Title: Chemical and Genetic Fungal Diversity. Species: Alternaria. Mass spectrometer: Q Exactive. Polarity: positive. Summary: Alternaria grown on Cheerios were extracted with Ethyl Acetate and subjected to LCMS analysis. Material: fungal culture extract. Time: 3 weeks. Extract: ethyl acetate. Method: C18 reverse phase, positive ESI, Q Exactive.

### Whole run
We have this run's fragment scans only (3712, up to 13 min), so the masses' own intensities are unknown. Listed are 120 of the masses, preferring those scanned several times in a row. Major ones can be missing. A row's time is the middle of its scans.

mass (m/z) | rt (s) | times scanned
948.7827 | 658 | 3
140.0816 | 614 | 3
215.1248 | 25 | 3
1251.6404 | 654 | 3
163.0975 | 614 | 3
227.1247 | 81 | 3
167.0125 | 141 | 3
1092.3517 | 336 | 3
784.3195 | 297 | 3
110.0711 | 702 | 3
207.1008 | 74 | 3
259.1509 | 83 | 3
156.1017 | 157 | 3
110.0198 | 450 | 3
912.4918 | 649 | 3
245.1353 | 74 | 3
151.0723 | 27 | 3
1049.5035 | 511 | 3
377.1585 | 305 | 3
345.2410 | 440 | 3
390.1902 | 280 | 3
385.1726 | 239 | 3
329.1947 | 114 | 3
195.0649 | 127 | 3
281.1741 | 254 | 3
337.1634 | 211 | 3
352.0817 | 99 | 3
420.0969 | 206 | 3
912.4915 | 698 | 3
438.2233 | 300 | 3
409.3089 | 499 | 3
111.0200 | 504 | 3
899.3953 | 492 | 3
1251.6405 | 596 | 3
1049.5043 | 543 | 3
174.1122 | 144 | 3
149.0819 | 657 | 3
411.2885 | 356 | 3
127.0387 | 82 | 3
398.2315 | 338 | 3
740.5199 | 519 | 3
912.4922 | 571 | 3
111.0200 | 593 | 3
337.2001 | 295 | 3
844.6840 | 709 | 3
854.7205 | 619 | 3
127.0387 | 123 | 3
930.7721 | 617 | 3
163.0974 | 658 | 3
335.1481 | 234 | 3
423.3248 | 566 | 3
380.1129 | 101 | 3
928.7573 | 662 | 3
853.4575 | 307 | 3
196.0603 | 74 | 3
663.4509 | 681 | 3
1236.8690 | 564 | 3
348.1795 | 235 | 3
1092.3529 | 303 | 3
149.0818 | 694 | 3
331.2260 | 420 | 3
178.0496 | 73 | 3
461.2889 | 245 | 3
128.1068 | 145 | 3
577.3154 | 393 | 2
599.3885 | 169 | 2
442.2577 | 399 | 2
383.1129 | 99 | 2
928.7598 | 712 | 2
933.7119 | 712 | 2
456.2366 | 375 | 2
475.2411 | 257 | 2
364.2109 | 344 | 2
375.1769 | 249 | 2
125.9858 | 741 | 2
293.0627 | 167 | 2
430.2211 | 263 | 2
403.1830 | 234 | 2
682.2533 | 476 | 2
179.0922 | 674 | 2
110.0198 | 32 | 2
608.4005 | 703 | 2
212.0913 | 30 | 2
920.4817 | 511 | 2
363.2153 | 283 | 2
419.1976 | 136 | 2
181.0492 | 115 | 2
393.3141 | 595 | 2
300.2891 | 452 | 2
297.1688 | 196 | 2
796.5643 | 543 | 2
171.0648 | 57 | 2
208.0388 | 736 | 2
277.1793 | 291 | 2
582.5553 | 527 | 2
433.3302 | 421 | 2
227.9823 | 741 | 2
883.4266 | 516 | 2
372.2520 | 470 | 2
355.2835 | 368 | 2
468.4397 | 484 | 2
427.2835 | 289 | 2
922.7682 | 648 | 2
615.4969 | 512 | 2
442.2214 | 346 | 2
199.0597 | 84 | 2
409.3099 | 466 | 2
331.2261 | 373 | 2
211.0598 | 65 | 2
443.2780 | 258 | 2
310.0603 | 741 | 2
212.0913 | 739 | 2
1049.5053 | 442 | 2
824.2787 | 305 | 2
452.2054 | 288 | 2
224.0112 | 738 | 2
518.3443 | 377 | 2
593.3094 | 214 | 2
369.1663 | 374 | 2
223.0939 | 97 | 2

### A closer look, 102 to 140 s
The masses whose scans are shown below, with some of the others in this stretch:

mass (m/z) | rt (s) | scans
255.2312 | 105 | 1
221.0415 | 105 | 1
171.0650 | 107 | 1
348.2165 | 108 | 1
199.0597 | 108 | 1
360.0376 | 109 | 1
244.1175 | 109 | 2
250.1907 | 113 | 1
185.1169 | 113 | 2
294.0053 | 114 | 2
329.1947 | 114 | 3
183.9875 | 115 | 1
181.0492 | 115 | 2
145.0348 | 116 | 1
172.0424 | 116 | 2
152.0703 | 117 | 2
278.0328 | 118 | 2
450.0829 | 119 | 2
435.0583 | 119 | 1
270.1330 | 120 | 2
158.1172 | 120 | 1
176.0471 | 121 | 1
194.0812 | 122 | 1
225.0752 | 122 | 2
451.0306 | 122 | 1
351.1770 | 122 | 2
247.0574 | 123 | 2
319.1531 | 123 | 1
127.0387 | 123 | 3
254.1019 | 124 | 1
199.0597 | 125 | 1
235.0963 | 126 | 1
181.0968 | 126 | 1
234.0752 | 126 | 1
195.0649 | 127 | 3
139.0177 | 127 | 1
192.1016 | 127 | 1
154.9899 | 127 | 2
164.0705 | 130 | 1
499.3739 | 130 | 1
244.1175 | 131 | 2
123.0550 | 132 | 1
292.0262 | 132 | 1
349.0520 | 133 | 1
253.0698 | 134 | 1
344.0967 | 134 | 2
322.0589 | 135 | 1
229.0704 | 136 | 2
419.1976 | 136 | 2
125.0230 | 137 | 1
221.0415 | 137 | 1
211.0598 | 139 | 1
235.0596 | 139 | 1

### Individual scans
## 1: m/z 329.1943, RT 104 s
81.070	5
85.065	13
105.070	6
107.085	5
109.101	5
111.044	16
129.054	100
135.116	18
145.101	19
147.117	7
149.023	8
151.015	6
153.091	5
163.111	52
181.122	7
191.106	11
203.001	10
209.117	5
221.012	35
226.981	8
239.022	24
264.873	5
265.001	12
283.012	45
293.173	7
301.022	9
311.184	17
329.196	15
Ion C17H29O6+, likely [M+H]+ of C17H28O6; structure open. (p = 0.85).
Annotated peaks:
81.070 = C6H9+
85.065 = C5H9O+
105.070 = C8H9+
107.085 = C8H11+
109.101 = C8H13+
111.044 = C6H7O2+
129.054 = C6H9O3+
135.116 = C10H15+ (loss of C7H14O6)
145.101 = C11H13+
147.117 = C11H15+ (loss of C6H14O6)
149.023 = C8H5O3+
153.091 = C9H13O2+ (loss of C8H16O4)
163.111 = C11H15O+ (loss of C6H14O5)
181.122 = C11H17O2+ (loss of C6H12O4)
209.117 = C12H17O3+ (loss of C5H12O3)
293.173 = C17H25O4+ (loss of 2 H2O)
311.184 = C17H27O5+ (loss of H2O)
329.196 = C17H29O6+ precursor

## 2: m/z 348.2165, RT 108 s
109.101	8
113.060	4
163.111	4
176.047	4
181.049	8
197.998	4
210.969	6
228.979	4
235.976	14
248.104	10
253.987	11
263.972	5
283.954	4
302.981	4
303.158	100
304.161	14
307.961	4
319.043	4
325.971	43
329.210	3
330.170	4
Tentative composition C20H30NO4+. This spectrum alone may not be enough to confirm it. (p = 0.62).
Annotated peaks:
109.101 = C8H13+
113.060 = C6H9O2+
181.049 = C9H9O4+ (loss of C11H21N)
248.104 = C14H16O4+•
303.158 = C18H23O4+ (loss of C2H7N)

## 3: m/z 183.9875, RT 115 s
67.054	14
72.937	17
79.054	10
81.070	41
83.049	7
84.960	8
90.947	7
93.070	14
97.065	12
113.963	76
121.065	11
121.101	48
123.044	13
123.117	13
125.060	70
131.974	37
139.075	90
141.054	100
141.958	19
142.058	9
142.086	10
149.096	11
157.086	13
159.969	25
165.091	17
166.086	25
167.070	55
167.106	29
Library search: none. No formula scored well.

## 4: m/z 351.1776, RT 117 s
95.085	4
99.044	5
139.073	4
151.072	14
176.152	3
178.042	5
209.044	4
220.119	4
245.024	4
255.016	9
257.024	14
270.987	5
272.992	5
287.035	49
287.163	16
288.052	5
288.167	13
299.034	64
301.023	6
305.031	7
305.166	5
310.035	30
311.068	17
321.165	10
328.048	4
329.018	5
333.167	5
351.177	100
Composition C17H28NaO6+; not identified further. This ion alone may not settle the call. Some main peaks are unassigned, so the spectrum may be mixed.

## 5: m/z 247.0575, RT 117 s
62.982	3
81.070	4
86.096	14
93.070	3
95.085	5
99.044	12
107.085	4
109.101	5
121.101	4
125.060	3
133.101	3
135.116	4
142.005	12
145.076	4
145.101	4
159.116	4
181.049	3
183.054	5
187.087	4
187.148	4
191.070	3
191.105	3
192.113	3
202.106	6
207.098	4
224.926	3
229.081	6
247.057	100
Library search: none. No formula scored well. Small ions: 125.060 C7H9O2+, 107.085 C8H11+, 99.044 C5H7O2+, 95.085 C7H11+, 93.070 C7H9+, 86.096 C5H12N+, 81.070 C6H9+. Possible markers: 86.096 (leucine or isoleucine immonium).

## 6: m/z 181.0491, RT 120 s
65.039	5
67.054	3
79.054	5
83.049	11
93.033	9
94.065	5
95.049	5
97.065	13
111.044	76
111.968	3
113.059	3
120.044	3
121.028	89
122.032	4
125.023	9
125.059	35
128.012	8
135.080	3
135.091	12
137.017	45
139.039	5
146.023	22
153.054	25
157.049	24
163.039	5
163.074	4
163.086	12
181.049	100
Composition C9H9O4+; not identified further. (p = 1.00).
Annotated peaks:
65.039 = C5H5+ (loss of C4H4O4)
79.054 = C6H7+ (loss of C3H2O4)
83.049 = C5H7O+ (loss of C4H2O3)
93.033 = C6H5O+ (loss of C3H4O3)
95.049 = C6H7O+ (loss of C3H2O3)
97.065 = C6H9O+ (loss of C3O3)
111.044 = C6H7O2+ (loss of C3H2O2)
121.028 = C7H5O2+ (loss of C2H4O2)
125.023 = C6H5O3+ (loss of C3H4O)
125.059 = C7H9O2+ (loss of C2O2)
139.039 = C7H7O3+ (loss of C2H2O)
153.054 = C8H9O3+ (loss of CO)
163.039 = C9H7O3+ (loss of H2O)
181.049 = C9H9O4+ precursor

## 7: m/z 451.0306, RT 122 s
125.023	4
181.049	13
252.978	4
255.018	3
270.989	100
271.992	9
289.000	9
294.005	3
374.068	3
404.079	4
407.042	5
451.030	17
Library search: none. Candidate ion formulas, none certain: C19H18Cl2NaO7+ 0.16.

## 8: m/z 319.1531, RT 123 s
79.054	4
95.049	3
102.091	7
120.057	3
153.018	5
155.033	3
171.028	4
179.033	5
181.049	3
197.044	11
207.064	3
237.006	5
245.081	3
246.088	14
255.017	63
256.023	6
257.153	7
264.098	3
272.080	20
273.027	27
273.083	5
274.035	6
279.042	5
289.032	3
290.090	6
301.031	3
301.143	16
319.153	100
Ion C18H23O5+, likely [M+H]+ of C18H22O5; structure open.

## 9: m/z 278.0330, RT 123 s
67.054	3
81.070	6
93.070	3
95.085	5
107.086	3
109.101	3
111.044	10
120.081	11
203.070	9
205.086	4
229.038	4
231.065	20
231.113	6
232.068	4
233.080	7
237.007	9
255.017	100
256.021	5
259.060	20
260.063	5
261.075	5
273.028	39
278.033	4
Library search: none. No formula scored well. Small ions: 120.081 C8H10N+, 111.044 C6H7O2+, 95.085 C7H11+, 81.070 C6H9+.

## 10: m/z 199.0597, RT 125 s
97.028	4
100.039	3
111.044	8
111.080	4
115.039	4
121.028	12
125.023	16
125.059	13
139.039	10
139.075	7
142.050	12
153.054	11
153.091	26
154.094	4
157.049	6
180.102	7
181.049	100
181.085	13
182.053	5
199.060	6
Composition C9H11O5+; not identified further. (p = 1.00).
Annotated peaks:
111.044 = C6H7O2+ (loss of C3H4O3)
111.080 = C7H11O+ (loss of C2O4)
121.028 = C7H5O2+ (loss of C2H6O3)
125.023 = C6H5O3+ (loss of C3H6O2)
125.059 = C7H9O2+ (loss of C2H2O3)
139.039 = C7H7O3+ (loss of C2H4O2)
153.054 = C8H9O3+ (loss of CH2O2)
157.049 = C7H9O4+ (loss of C2H2O)
181.049 = C9H9O4+ (loss of H2O)
199.060 = C9H11O5+ precursor

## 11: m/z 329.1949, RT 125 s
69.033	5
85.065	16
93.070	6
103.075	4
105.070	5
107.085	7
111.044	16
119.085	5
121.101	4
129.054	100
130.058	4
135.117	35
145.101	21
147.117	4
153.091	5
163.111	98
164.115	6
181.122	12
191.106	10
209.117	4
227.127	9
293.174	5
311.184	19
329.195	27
Composition C17H29O6+; not identified further. (p = 0.97).
Annotated peaks:
69.033 = C4H5O+
85.065 = C5H9O+
93.070 = C7H9+
105.070 = C8H9+
107.085 = C8H11+
111.044 = C6H7O2+
119.085 = C9H11+
121.101 = C9H13+
129.054 = C6H9O3+
135.117 = C10H15+ (loss of C7H14O6)
145.101 = C11H13+
153.091 = C9H13O2+ (loss of C8H16O4)
163.111 = C11H15O+ (loss of C6H14O5)
181.122 = C11H17O2+ (loss of C6H12O4)
227.127 = C12H19O4+ (loss of C5H10O2)
293.174 = C17H25O4+ (loss of 2 H2O)
311.184 = C17H27O5+ (loss of H2O)
329.195 = C17H29O6+ precursor

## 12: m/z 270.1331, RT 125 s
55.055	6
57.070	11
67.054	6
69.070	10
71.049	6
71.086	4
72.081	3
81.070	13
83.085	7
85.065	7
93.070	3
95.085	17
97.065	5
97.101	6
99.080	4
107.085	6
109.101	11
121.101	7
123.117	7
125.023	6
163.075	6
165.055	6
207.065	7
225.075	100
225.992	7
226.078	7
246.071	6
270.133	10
Composition C13H20NO5+; not identified further. (p = 0.99).
Annotated peaks:
55.055 = C4H7+
57.070 = C4H9+
67.054 = C5H7+
69.070 = C5H9+
71.049 = C4H7O+ (loss of C9H13NO4)
81.070 = C6H9+ (loss of C7H11NO5)
83.085 = C6H11+ (loss of C7H9NO5)
85.065 = C5H9O+ (loss of C8H11NO4)
95.085 = C7H11+ (loss of C6H9NO5)
97.065 = C6H9O+ (loss of C7H11NO4)
97.101 = C7H13+ (loss of C6H7NO5)
107.085 = C8H11+ (loss of C5H9NO5)
109.101 = C8H13+ (loss of C5H7NO5)
121.101 = C9H13+ (loss of C4H7NO5)
123.117 = C9H15+ (loss of C4H5NO5)
125.023 = C6H5O3+ (loss of C7H15NO2)
163.075 = C10H11O2+ (loss of C3H9NO3)
165.055 = C9H9O3+ (loss of C4H11NO2)
207.065 = C11H11O4+
225.075 = C11H13O5+ (loss of C2H7N)
270.133 = C13H20NO5+ precursor

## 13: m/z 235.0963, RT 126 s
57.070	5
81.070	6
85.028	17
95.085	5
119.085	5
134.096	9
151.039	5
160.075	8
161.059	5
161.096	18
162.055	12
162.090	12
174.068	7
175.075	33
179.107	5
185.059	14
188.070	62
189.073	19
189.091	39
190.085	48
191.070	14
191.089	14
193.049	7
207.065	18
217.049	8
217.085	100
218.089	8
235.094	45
Ion C13H15O4+, likely [M+H]+ of C13H14O4; structure open. (p = 0.90).
Annotated peaks:
57.070 = C4H9+ (loss of C9H6O4)
81.070 = C6H9+ (loss of C7H6O4)
85.028 = C4H5O2+ (loss of C9H10O2)
95.085 = C7H11+ (loss of C6H4O4)
119.085 = C9H11+ (loss of C4H4O4)
151.039 = C8H7O3+ (loss of C5H8O)
161.059 = C10H9O2+ (loss of C3H6O2)
161.096 = C11H13O+ (loss of C2H2O3)
175.075 = C11H11O2+ (loss of C2H4O2)
179.107 = C11H15O2+ (loss of C2O2)
185.059 = C12H9O2+
189.091 = C12H13O2+ (loss of CH2O2)
191.070 = C11H11O3+ (loss of C2H4O)
193.049 = C10H9O4+ (loss of C3H6)
207.065 = C11H11O4+ (loss of C2H4)
217.085 = C13H13O3+ (loss of H2O)
235.094 = C13H15O4+ precursor

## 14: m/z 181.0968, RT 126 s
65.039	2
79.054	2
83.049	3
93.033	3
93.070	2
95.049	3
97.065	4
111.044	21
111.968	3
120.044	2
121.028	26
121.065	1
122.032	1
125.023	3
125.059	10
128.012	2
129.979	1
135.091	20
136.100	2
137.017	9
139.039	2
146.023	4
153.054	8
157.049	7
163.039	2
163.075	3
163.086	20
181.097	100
Composition C9H13N2O2+; not identified further. (p = 1.00).
Annotated peaks:
65.039 = C5H5+ (loss of C4H8N2O2)
79.054 = C6H7+ (loss of C3H6N2O2)
83.049 = C5H7O+ (loss of C4H6N2O)
93.033 = C6H5O+ (loss of C3H8N2O)
93.070 = C7H9+ (loss of C2H4N2O2)
95.049 = C6H7O+ (loss of C3H6N2O)
97.065 = C6H9O+ (loss of C3H4N2O)
111.044 = C6H7O2+ (loss of C3H6N2)
120.044 = C7H6NO+ (loss of C2H7NO)
121.028 = C7H5O2+ (loss of C2H8N2)
121.065 = C8H9O+ (loss of CH4N2O)
125.059 = C7H9O2+ (loss of C2H4N2)
135.091 = C8H11N2+ (loss of CH2O2)
163.086 = C9H11N2O+ (loss of H2O)
181.097 = C9H13N2O2+ precursor

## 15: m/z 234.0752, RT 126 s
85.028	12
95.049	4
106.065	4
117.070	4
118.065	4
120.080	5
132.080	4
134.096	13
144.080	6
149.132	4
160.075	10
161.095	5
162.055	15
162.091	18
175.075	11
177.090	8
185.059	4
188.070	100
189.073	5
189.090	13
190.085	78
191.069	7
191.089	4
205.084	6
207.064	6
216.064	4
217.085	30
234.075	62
Composition C12H12NO4+; not identified further. A better scan would help confirm this. (p = 0.95).
Annotated peaks:
85.028 = C4H5O2+ (loss of C8H7NO2)
106.065 = C7H8N+ (loss of C5H4O4)
117.070 = C9H9+ (loss of C3H3NO4)
118.065 = C8H8N+ (loss of C4H4O4)
120.080 = C8H10N+ (loss of C4H2O4)
132.080 = C9H10N+ (loss of C3H2O4)
134.096 = C9H12N+ (loss of C3O4)
144.080 = C10H10N+ (loss of C2H2O4)
160.075 = C10H10NO+ (loss of C2H2O3)
162.055 = C9H8NO2+ (loss of C3H4O2)
162.091 = C10H12NO+ (loss of C2O3)
175.075 = C11H11O2+ (loss of CHNO2)
188.070 = C11H10NO2+ (loss of CH2O2)
190.085 = C11H12NO2+ (loss of CO2)
191.069 = C11H11O3+ (loss of HNCO)
207.064 = C11H11O4+ (loss of HCN)
234.075 = C12H12NO4+ precursor

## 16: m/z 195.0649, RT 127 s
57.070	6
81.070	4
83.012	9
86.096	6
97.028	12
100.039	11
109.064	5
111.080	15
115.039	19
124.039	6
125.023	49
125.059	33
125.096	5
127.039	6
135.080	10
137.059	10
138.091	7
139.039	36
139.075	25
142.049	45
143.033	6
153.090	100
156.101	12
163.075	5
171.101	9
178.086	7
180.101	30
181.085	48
Ion C10H11O4+, likely [M+H]+ of C10H10O4; structure open. Some main peaks are unassigned, so the spectrum may be mixed.

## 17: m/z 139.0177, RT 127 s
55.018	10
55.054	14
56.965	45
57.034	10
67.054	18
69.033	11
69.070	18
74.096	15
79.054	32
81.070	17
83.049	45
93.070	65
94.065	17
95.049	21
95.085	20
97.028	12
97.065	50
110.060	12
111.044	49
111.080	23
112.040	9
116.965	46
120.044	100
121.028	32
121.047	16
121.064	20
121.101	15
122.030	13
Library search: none. No formula scored well. Small ions: 57.034 C3H5O+, 55.054 C4H7+.

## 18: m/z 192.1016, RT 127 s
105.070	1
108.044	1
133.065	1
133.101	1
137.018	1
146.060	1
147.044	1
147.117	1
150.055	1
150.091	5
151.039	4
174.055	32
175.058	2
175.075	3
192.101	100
Composition C11H14NO2+; not identified further. A better scan would help confirm this.

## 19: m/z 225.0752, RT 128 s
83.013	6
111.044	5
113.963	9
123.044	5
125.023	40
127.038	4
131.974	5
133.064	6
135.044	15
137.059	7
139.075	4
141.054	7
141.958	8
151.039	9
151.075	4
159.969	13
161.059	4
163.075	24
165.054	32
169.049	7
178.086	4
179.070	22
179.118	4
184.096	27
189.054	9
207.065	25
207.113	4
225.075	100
Composition C11H13O5+; not identified further. (p = 1.00).
Annotated peaks:
83.013 = C4H3O2+ (loss of C7H10O3)
111.044 = C6H7O2+ (loss of C5H6O3)
123.044 = C7H7O2+ (loss of C4H6O3)
125.023 = C6H5O3+ (loss of C5H8O2)
127.038 = C6H7O3+ (loss of C5H6O2)
133.064 = C9H9O+ (loss of C2H4O4)
135.044 = C8H7O2+ (loss of C3H6O3)
137.059 = C8H9O2+ (loss of C3H4O3)
139.075 = C8H11O2+ (loss of C3H2O3)
141.054 = C7H9O3+ (loss of C4H4O2)
151.039 = C8H7O3+ (loss of C3H6O2)
151.075 = C9H11O2+ (loss of C2H2O3)
161.059 = C10H9O2+ (loss of CH2O2 + H2O)
163.075 = C10H11O2+ (loss of CH2O3)
165.054 = C9H9O3+ (loss of C2H4O2)
169.049 = C8H9O4+ (loss of C3H4O)
179.070 = C10H11O3+ (loss of CH2O2)
189.054 = C11H9O3+ (loss of 2 H2O)
207.065 = C11H11O4+ (loss of H2O)
225.075 = C11H13O5+ precursor

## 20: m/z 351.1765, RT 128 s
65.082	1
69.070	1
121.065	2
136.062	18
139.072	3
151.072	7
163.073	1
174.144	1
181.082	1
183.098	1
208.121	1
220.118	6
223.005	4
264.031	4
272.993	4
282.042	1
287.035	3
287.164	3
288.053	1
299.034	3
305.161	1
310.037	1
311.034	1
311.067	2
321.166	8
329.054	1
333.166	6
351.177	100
Composition C17H28NaO6+; not identified further. This ion alone may not settle the call.

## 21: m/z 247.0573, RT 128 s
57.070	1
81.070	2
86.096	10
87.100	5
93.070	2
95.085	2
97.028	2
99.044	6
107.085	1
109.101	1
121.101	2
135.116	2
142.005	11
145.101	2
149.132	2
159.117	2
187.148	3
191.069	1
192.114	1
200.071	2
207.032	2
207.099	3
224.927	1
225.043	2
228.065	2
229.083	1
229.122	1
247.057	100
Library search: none. No formula scored well. Small ions: 107.085 C8H11+, 99.044 C5H7O2+, 97.028 C5H5O2+, 95.085 C7H11+, 93.070 C7H9+, 86.096 C5H12N+, 81.070 C6H9+, 57.070 C4H9+. Possible markers: 86.096 (leucine or isoleucine immonium).

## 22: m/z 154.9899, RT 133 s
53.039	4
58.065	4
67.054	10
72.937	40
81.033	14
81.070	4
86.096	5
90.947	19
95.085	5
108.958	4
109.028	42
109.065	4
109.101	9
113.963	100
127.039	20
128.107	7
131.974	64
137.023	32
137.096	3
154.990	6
Probably not a sample metabolite as such: iron adduct ion, FeC4H7N2O+. (p = 0.93)

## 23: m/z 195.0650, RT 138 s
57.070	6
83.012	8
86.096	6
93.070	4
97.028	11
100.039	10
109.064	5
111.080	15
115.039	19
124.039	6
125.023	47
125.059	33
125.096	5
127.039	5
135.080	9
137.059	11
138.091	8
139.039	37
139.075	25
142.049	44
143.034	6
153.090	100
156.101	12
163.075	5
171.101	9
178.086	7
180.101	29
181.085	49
Ion C10H11O4+, likely [M+H]+ of C10H10O4; structure open. Some main peaks are unassigned, so the spectrum may be mixed.

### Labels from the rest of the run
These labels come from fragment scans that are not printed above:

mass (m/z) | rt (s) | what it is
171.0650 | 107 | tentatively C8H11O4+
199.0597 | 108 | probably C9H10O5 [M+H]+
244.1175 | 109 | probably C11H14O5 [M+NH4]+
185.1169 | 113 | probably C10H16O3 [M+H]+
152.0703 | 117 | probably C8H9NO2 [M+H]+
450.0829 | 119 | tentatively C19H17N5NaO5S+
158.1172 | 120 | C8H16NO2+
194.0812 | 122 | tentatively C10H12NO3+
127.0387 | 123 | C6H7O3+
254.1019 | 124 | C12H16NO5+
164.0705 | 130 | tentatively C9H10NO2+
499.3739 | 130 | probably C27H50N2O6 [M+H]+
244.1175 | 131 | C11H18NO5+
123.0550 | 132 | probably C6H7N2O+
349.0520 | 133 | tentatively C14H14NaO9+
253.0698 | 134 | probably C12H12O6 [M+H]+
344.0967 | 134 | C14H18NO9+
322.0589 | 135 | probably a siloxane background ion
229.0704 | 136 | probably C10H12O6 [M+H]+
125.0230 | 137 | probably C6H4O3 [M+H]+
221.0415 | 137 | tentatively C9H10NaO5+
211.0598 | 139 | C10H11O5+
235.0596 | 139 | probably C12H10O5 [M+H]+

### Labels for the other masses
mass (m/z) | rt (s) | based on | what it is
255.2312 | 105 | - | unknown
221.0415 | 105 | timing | probably [M+Na]+ of the molecule that gives 199.0597 (C9H10O5)
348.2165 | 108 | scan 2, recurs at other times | tentatively C20H30NO4+ (perhaps background, or a peak's tail)
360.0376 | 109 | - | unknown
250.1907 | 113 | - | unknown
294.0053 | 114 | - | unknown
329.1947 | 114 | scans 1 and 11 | probably C17H28O6 [M+H]+
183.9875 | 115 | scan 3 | unknown
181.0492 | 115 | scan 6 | C9H9O4+
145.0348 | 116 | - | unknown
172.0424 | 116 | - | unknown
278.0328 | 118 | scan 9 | unknown
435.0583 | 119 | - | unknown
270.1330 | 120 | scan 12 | C13H20NO5+
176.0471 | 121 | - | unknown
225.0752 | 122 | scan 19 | C11H13O5+
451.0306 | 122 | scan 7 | unknown
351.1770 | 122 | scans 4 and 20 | probably C17H28NaO6+ (the spectrum may be mixed)
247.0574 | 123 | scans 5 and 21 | unknown
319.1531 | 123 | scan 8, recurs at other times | probably C18H22O5 [M+H]+ (perhaps background, or a peak's tail)
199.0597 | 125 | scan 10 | C9H11O5+
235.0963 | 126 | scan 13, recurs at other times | probably C13H14O4 [M+H]+ (perhaps background, or a peak's tail)
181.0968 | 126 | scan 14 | C9H13N2O2+
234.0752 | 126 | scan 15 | probably C12H12NO4+
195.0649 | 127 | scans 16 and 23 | probably C10H10O4 [M+H]+ (the spectrum may be mixed)
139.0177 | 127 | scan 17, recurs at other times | unknown (perhaps background, or a peak's tail)
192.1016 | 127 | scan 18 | probably C11H14NO2+
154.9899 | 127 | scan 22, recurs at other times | probably an iron adduct ion (perhaps background, or a peak's tail)
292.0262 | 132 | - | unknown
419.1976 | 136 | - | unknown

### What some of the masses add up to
- At 108 s, 2 masses probably come from one molecule, C9H10O5: 199.0597 [M+H]+ and 221.0415 [M+Na]+.